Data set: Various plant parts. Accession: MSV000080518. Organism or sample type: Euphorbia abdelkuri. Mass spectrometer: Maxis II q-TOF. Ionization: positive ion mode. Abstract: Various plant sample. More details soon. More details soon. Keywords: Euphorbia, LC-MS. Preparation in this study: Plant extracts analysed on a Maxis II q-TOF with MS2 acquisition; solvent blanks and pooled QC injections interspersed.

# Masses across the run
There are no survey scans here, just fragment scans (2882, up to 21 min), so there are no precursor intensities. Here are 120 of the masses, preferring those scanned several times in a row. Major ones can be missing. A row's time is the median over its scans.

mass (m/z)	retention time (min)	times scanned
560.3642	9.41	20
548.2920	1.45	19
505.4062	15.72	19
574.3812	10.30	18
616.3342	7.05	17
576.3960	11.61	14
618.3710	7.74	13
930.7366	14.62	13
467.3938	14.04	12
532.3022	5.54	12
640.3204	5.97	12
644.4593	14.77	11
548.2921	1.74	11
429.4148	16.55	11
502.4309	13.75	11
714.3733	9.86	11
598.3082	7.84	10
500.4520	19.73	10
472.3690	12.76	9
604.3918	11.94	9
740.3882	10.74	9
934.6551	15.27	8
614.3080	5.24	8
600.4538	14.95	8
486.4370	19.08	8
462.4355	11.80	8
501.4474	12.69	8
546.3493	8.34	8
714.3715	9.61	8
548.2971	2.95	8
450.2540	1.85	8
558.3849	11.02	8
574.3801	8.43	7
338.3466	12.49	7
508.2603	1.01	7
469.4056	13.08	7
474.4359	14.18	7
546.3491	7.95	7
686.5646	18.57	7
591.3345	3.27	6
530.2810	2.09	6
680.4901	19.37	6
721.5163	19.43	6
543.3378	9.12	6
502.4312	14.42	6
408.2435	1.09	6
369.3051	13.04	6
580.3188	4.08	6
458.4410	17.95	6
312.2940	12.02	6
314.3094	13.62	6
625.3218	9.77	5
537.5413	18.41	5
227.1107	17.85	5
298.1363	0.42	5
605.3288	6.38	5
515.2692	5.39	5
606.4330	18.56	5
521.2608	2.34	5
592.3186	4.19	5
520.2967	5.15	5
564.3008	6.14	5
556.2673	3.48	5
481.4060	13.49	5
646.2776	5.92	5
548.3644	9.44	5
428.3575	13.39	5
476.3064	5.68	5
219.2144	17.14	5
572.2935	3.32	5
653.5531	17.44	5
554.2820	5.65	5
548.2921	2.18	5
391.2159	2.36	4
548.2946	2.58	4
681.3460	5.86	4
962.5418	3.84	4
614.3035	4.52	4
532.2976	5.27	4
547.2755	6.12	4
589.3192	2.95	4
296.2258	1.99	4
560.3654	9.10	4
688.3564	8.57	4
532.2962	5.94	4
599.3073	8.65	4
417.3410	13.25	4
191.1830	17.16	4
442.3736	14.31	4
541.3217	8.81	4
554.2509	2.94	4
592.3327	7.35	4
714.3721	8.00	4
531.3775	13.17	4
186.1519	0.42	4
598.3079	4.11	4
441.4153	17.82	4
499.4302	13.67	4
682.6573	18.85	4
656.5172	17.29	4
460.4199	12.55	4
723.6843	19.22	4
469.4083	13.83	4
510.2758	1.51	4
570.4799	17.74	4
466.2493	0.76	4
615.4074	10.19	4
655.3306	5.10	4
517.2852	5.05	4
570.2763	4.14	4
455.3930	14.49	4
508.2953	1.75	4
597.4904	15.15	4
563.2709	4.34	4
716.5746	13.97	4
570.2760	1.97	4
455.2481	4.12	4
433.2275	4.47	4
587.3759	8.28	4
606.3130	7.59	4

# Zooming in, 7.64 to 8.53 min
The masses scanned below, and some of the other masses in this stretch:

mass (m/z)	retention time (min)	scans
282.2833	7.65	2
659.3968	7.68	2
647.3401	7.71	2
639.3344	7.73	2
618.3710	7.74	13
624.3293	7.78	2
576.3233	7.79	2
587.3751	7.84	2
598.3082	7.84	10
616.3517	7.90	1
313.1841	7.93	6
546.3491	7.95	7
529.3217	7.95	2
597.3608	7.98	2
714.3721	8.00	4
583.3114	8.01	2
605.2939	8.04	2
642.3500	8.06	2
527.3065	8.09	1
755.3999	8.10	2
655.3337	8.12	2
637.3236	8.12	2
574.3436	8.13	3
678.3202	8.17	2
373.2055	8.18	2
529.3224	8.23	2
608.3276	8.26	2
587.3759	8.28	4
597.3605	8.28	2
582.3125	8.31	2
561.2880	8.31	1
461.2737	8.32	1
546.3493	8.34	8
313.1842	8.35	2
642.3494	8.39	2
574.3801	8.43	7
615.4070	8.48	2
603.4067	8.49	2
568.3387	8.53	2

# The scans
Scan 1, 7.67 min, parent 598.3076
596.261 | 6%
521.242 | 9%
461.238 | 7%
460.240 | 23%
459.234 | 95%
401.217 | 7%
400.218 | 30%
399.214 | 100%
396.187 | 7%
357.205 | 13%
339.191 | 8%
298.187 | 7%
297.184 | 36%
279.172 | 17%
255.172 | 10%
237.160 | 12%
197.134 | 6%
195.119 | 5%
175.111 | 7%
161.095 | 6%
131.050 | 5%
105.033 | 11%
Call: Best ion formula, uncertain: C33H44NO9+. This scan alone may not settle the call.
Annotated peaks:
  459.234: C26H35O7+
  399.214: C24H31O5+
  357.205: C22H29O4+
  339.191: C22H27O3+
  297.184: C20H25O2+
  279.172: C20H23O+
  255.172: C18H23O+
  197.134: C15H17+
  175.111: C12H15O+
  161.095: C11H13O+
  131.050: C9H7O+
  105.033: C7H5O+

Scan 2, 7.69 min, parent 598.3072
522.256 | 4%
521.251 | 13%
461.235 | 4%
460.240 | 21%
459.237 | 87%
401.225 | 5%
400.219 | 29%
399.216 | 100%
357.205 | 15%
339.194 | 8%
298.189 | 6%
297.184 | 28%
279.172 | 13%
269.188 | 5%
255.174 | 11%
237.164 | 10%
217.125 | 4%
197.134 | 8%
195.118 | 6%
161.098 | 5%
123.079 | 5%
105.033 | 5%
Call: Ion C33H44NO9+, likely [M+NH4]+ of C33H40O9; structure open. This scan alone may not settle the call.
Annotated peaks:
  521.251: C31H37O7+ (C2H7NO2 lost)
  459.237: C26H35O7+
  399.216: C24H31O5+
  357.205: C22H29O4+
  339.194: C22H27O3+
  297.184: C20H25O2+
  279.172: C20H23O+
  269.188: C19H25O+
  255.174: C18H23O+
  237.164: C18H21+
  197.134: C15H17+
  195.118: C15H15+
  161.098: C11H13O+
  123.079: C8H11O+
  105.033: C7H5O+

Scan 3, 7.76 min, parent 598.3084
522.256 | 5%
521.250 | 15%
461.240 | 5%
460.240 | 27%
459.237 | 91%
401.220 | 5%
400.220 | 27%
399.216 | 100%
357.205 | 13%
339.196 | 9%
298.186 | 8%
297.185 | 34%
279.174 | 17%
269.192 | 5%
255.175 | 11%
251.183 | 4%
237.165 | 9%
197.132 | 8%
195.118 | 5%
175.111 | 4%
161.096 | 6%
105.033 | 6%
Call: Best ion formula, uncertain: C33H44NO9+. Another ion of the same compound would help confirm this.
Annotated peaks:
  521.250: C31H37O7+ (C2H7NO2 lost)
  459.237: C26H35O7+
  399.216: C24H31O5+
  357.205: C22H29O4+
  339.196: C22H27O3+
  297.185: C20H25O2+
  279.174: C20H23O+
  269.192: C19H25O+
  255.175: C18H23O+
  237.165: C18H21+
  197.132: C15H17+
  195.118: C15H15+
  161.096: C11H13O+
  105.033: C7H5O+

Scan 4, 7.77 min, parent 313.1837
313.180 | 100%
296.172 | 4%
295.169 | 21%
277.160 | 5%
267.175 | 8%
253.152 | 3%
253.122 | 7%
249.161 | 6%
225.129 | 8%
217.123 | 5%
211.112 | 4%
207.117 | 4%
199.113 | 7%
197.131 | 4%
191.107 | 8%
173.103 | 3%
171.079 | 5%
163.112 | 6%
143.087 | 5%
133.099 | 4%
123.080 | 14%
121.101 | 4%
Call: Best ion formula, uncertain: C20H25O3+.
Annotated peaks:
  277.160: C20H21O+ (2 H2O lost)
  267.175: C19H23O+ (CH2O2 lost)
  253.122: C17H17O2+ (C3H8O lost)
  249.161: C19H21+ (CH2O2 + H2O lost)
  225.129: C16H17O+ (C4H8O2 lost)
  217.123: C14H17O2+ (C6H8O lost)
  211.112: C15H15O+
  207.117: C16H15+
  199.113: C14H15O+
  197.131: C15H17+
  191.107: C12H15O2+
  171.079: C12H11O+
  163.112: C11H15O+
  133.099: C10H13+
  123.080: C8H11O+
  121.101: C9H13+

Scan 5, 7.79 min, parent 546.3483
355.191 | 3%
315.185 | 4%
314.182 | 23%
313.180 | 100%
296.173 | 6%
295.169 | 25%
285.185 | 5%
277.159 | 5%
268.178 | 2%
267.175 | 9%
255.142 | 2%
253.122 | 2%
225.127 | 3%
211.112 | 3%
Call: Ion C31H48NO7+, likely [M+NH4]+ of C31H44O7; structure open. Class: Prenol lipids.
Annotated peaks:
  285.185: C19H25O2+
  277.159: C20H21O+
  267.175: C19H23O+

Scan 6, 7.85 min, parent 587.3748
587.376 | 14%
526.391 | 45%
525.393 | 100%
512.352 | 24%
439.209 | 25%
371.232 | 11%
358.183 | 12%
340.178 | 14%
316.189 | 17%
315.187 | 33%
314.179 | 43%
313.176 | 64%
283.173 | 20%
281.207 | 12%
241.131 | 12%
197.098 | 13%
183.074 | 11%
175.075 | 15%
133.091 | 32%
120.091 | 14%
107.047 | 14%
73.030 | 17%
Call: Best ion formula, uncertain: C33H51N2O7+. Another ion of the same compound would help confirm this.
Annotated peaks:
  371.232: C22H31N2O3+
  358.183: C17H28NO7+
  316.189: C19H26NO3+
  283.173: C12H27O7+
  281.207: C12H29N2O5+
  183.074: C8H11N2O3+
  175.075: C11H11O2+
  107.047: C2H7N2O3+
  73.030: C3H5O2+

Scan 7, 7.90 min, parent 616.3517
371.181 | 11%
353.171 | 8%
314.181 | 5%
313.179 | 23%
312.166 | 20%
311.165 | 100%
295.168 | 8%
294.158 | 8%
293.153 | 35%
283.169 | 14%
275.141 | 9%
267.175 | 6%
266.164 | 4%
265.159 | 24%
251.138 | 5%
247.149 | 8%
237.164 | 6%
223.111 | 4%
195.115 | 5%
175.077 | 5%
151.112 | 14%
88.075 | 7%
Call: Ion C34H50NO9+, likely [M+NH4]+ of C34H46O9; structure open. Class: Prenol lipids.
Annotated peaks:
  371.181: C22H27O5+
  353.171: C22H25O4+
  311.165: C20H23O3+
  293.153: C20H21O2+
  283.169: C19H23O2+
  275.141: C20H19O+
  267.175: C19H23O+
  265.159: C19H21O+
  247.149: C19H19+
  237.164: C18H21+
  195.115: C15H15+
  151.112: C10H15O+

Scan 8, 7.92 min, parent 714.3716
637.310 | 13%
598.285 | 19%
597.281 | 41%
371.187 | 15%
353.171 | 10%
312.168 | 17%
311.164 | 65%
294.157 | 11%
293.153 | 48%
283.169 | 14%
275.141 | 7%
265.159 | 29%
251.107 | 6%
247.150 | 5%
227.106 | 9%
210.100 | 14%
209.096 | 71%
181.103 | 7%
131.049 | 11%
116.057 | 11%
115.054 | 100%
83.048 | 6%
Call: Ion C42H52NO9+, likely [M+NH4]+ of C42H48O9; structure open.
Annotated peaks:
  637.310: C40H45O7+ (C2H7NO2 lost)
  597.281: C37H41O7+
  371.187: C22H27O5+
  353.171: C22H25O4+
  311.164: C20H23O3+
  293.153: C20H21O2+
  283.169: C19H23O2+
  275.141: C20H19O+
  265.159: C19H21O+
  251.107: C17H15O2+
  247.150: C19H19+
  227.106: C15H15O2+
  209.096: C15H13O+
  131.049: C9H7O+
  115.054: C9H7+
  83.048: C5H7O+

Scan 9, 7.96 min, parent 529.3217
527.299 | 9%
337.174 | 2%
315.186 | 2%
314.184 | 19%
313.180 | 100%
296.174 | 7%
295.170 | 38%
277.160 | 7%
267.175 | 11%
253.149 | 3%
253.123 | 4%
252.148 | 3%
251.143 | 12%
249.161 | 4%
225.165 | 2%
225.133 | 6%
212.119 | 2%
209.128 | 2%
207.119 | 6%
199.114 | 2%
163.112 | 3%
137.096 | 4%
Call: Elutes with scan 5, and together they fit one molecule, C31H44O7, as [M+NH4]+ there and [M+H]+ here. The ion is then C31H45O7+.
Annotated peaks:
  277.160: C20H21O+
  267.175: C19H23O+
  251.143: C18H19O+
  249.161: C19H21+
  225.133: C9H21O6+

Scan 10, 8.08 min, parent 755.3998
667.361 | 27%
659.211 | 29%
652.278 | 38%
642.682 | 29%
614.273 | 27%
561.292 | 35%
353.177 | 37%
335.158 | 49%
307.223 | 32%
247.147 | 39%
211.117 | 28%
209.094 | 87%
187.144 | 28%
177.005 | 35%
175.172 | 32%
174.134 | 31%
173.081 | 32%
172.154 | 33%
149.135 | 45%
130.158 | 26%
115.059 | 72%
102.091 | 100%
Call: Level 4: C41H51FN8O5 | [M+H]+.
Annotated peaks:
  187.144: C9H19N2O2+
  174.134: C6H16N5O+
  172.154: C7H18N5+
  149.135: C8H18FO+
  130.158: C8H20N+
  102.091: C5H12NO+

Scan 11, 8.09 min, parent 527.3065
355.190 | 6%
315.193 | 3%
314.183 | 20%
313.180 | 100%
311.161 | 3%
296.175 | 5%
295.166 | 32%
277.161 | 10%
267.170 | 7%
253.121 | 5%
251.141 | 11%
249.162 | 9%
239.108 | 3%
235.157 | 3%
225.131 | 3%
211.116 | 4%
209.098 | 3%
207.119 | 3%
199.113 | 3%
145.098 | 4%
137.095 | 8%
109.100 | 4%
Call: Best ion formula, uncertain: C31H43O7+.
Annotated peaks:
  355.190: C22H27O4+
  253.121: C17H17O2+
  251.141: C18H19O+
  249.162: C19H21+
  211.116: C8H19O6+
  137.095: C9H13O+

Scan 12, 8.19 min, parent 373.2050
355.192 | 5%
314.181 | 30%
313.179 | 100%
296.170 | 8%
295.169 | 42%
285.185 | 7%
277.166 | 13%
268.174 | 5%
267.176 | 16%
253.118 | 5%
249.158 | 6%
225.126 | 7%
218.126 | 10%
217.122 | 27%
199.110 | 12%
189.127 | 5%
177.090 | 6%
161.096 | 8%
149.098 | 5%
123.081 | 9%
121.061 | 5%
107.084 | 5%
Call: Ion C22H29O5+, likely [M+H]+ of C22H28O5; structure open.
Annotated peaks:
  355.192: C22H27O4+ (H2O lost)
  285.185: C19H25O2+ (C3H4O3 lost)
  267.176: C19H23O+
  225.126: C16H17O+
  217.122: C14H17O2+
  199.110: C14H15O+
  189.127: C13H17O+
  177.090: C11H13O2+
  161.096: C11H13O+
  123.081: C8H11O+
  107.084: C8H11+

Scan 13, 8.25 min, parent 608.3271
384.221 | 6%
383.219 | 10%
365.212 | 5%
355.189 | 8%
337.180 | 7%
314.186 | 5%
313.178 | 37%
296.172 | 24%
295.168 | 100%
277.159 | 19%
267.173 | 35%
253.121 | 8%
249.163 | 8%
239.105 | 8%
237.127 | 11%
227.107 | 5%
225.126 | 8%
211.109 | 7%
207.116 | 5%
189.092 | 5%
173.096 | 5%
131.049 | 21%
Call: Ion C35H46NO8+, likely [M+NH4]+ of C35H42O8; structure open. Class: Prenol lipids.
Annotated peaks:
  383.219: C24H31O4+
  355.189: C22H27O4+
  337.180: C22H25O3+
  277.159: C20H21O+
  267.173: C19H23O+
  253.121: C17H17O2+
  249.163: C19H21+
  239.105: C16H15O2+
  237.127: C17H17O+
  227.107: C15H15O2+
  225.126: C16H17O+
  211.109: C15H15O+
  207.116: C16H15+
  189.092: C12H13O2+
  173.096: C12H13O+
  131.049: C9H7O+

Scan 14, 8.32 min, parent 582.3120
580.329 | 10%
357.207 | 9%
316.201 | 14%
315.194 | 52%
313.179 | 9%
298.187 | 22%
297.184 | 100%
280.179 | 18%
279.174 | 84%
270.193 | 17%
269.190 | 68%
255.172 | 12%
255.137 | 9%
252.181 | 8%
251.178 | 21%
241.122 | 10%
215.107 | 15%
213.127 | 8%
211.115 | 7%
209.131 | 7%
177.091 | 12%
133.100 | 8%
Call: Ion C33H44NO8+, likely [M+NH4]+ of C33H40O8; structure open. Class: Prenol lipids.
Annotated peaks:
  357.207: C22H29O4+
  315.194: C20H27O3+
  297.184: C20H25O2+
  279.174: C20H23O+
  269.190: C19H25O+
  255.172: C18H23O+
  255.137: C17H19O2+
  251.178: C19H23+
  241.122: C16H17O2+
  215.107: C14H15O2+
  213.127: C15H17O+
  211.115: C8H19O6+
  209.131: C16H17+
  177.091: C11H13O2+
  133.100: C10H13+

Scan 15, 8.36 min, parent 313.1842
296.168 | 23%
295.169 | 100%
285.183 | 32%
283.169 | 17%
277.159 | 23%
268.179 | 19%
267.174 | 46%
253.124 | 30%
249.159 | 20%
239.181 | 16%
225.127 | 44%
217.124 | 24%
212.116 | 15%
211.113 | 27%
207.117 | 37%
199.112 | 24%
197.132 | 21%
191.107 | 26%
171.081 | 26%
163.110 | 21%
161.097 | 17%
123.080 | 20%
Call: Mass differences fit C2H2O3 to 239.181. Formula: undetermined. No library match.

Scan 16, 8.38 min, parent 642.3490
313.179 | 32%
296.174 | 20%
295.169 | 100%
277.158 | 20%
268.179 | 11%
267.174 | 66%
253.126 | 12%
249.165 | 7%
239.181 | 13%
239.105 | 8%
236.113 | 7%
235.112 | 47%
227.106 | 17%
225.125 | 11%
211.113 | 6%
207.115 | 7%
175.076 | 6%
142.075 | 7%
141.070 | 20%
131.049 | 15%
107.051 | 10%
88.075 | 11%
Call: Ion C39H48NO7+, likely [M+NH4]+ of C39H44O7; structure open.
Annotated peaks:
  277.158: C20H21O+
  267.174: C19H23O+
  253.126: C10H21O7+
  249.165: C19H21+
  239.181: C18H23+
  239.105: C16H15O2+
  235.112: C17H15O+
  227.106: C15H15O2+
  225.125: C16H17O+
  211.113: C15H15O+
  207.115: C16H15+
  175.076: C11H11O2+
  141.070: C11H9+
  131.049: C9H7O+
  107.051: C7H7O+

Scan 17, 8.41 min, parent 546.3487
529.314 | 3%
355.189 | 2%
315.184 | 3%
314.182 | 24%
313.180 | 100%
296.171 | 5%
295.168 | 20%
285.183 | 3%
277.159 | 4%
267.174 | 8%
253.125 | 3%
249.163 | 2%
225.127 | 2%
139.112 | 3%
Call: Ion C31H48NO7+, likely [M+NH4]+ of C31H44O7; structure open. Class: Prenol lipids.
Annotated peaks:
  267.174: C19H23O+

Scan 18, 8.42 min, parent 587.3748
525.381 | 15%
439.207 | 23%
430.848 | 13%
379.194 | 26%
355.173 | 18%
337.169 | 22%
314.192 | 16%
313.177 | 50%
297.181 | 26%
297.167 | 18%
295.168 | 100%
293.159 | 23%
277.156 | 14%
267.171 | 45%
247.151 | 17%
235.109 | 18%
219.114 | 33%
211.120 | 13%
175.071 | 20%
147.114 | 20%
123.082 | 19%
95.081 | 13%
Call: Best ion formula, uncertain: C33H51N2O7+. Another ion of the same compound would help confirm this.
Annotated peaks:
  355.173: C18H27O7+
  314.192: C23H24N+
  297.181: C15H25N2O4+
  293.159: C13H25O7+
  247.151: C12H23O5+
  175.071: C6H11N2O4+
  147.114: C6H15N2O2+

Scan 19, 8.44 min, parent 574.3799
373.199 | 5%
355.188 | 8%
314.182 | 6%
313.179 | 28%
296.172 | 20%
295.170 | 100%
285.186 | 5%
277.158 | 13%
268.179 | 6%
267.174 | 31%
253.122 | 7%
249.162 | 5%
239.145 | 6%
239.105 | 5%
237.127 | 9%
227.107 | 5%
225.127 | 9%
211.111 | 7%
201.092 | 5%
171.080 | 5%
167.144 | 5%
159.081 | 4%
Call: Ion C33H52NO7+, likely [M+NH4]+ of C33H48O7; structure open. This scan alone may not settle the call.
Annotated peaks:
  373.199: C22H29O5+
  355.188: C22H27O4+
  285.186: C19H25O2+
  277.158: C20H21O+
  267.174: C19H23O+
  253.122: C17H17O2+
  249.162: C19H21+
  239.145: C17H19O+
  239.105: C16H15O2+
  237.127: C17H17O+
  227.107: C15H15O2+
  225.127: C16H17O+
  211.111: C15H15O+
  201.092: C13H13O2+
  171.080: C12H11O+
  167.144: C11H19O+

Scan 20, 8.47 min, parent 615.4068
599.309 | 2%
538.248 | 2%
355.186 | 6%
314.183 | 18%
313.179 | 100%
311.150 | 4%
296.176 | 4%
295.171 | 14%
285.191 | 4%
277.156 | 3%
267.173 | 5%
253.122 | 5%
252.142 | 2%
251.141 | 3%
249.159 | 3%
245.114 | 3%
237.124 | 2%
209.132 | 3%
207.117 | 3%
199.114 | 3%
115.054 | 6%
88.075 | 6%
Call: Best ion formula, uncertain: C35H55N2O7+. Another ion of the same compound would help confirm this.
Annotated peaks:
  267.173: C19H23O+
  253.122: C17H17O2+
  115.054: C9H7+
  88.075: C4H10NO+

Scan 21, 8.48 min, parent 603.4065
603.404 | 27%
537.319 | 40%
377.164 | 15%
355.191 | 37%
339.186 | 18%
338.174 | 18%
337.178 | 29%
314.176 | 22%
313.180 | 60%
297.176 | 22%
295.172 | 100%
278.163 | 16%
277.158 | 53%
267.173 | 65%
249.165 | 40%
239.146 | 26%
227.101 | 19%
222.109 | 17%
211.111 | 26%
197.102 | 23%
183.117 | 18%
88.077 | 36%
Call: Best ion formula, uncertain: C34H55N2O7+. Another ion of the same compound would help confirm this.
Annotated peaks:
  603.404: precursor
  355.191: C22H27O4+
  337.178: C17H25N2O5+
  314.176: C19H24NO3+
  277.158: C20H21O+
  249.165: C19H21+
  239.146: C10H23O6+
  227.101: C10H15N2O4+
  211.111: C15H15O+
  197.102: C7H17O6+
  183.117: C14H15+
  88.077: C4H10NO+

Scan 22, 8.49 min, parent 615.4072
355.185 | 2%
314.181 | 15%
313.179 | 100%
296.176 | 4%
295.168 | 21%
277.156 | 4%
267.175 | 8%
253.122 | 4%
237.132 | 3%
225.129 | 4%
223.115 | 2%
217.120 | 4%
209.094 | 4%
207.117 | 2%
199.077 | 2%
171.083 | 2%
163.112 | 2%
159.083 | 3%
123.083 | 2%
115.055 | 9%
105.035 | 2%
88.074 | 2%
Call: Best ion formula, uncertain: C35H55N2O7+. Another ion of the same compound would help confirm this.
Annotated peaks:
  267.175: C19H23O+
  225.129: C16H17O+
  217.120: C14H17O2+
  115.055: C9H7+

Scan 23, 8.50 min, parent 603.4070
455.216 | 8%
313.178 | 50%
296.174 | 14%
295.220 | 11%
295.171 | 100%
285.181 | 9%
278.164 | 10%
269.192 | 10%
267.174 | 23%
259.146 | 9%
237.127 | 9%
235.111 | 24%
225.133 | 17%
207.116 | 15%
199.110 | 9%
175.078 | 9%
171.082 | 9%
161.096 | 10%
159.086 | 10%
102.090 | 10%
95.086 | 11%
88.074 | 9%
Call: Best ion formula, uncertain: C34H55N2O7+. Another ion of the same compound would help confirm this.
Annotated peaks:
  295.220: C13H31N2O5+
  285.181: C14H25N2O4+
  269.192: C19H25O+
  267.174: C19H23O+
  237.127: C17H17O+
  235.111: C17H15O+
  225.133: C9H21O6+
  207.116: C16H15+
  199.110: C14H15O+
  171.082: C12H11O+
  161.096: C11H13O+
  102.090: C5H12NO+
  95.086: C7H11+
  88.074: C4H10NO+

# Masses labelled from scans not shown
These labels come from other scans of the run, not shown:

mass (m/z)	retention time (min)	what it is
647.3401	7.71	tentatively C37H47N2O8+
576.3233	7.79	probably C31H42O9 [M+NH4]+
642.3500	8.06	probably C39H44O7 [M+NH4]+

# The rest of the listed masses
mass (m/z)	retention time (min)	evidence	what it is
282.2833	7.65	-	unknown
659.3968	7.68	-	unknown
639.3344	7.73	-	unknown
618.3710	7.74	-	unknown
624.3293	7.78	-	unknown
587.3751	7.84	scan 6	tentatively C33H51N2O7+
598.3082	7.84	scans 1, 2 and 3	probably C33H40O9 [M+NH4]+
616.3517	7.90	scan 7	probably C34H46O9 [M+NH4]+
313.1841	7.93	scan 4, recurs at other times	tentatively C20H25O3+ (perhaps background, or a peak's tail)
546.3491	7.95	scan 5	probably C31H44O7 [M+NH4]+
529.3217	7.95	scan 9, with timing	probably [M+H]+ of the molecule that gives 546.3491 (C31H44O7)
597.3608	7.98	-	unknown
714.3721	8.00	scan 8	probably C42H48O9 [M+NH4]+
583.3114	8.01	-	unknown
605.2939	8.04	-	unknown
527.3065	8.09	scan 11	tentatively C31H43O7+
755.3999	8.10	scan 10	probably C41H51FN8O5 [M+H]+
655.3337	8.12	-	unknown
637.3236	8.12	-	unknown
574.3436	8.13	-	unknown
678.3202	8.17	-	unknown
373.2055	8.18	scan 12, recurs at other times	probably C22H28O5 [M+H]+ (perhaps background, or a peak's tail)
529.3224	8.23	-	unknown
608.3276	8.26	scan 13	probably C35H42O8 [M+NH4]+
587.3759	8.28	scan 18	tentatively C33H51N2O7+
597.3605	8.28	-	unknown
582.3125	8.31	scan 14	probably C33H40O8 [M+NH4]+
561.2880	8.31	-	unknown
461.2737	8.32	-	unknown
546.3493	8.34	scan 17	probably C31H44O7 [M+NH4]+
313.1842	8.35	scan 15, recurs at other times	unknown (perhaps background, or a peak's tail)
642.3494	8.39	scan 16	probably C39H44O7 [M+NH4]+
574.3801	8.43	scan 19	probably C33H48O7 [M+NH4]+
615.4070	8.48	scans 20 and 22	tentatively C35H55N2O7+
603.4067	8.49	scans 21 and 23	tentatively C34H55N2O7+
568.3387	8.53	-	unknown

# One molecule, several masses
- At 7.95 min, 2 masses probably come from one molecule, C31H44O7: 546.3491 [M+NH4]+ and 529.3217 [M+H]+.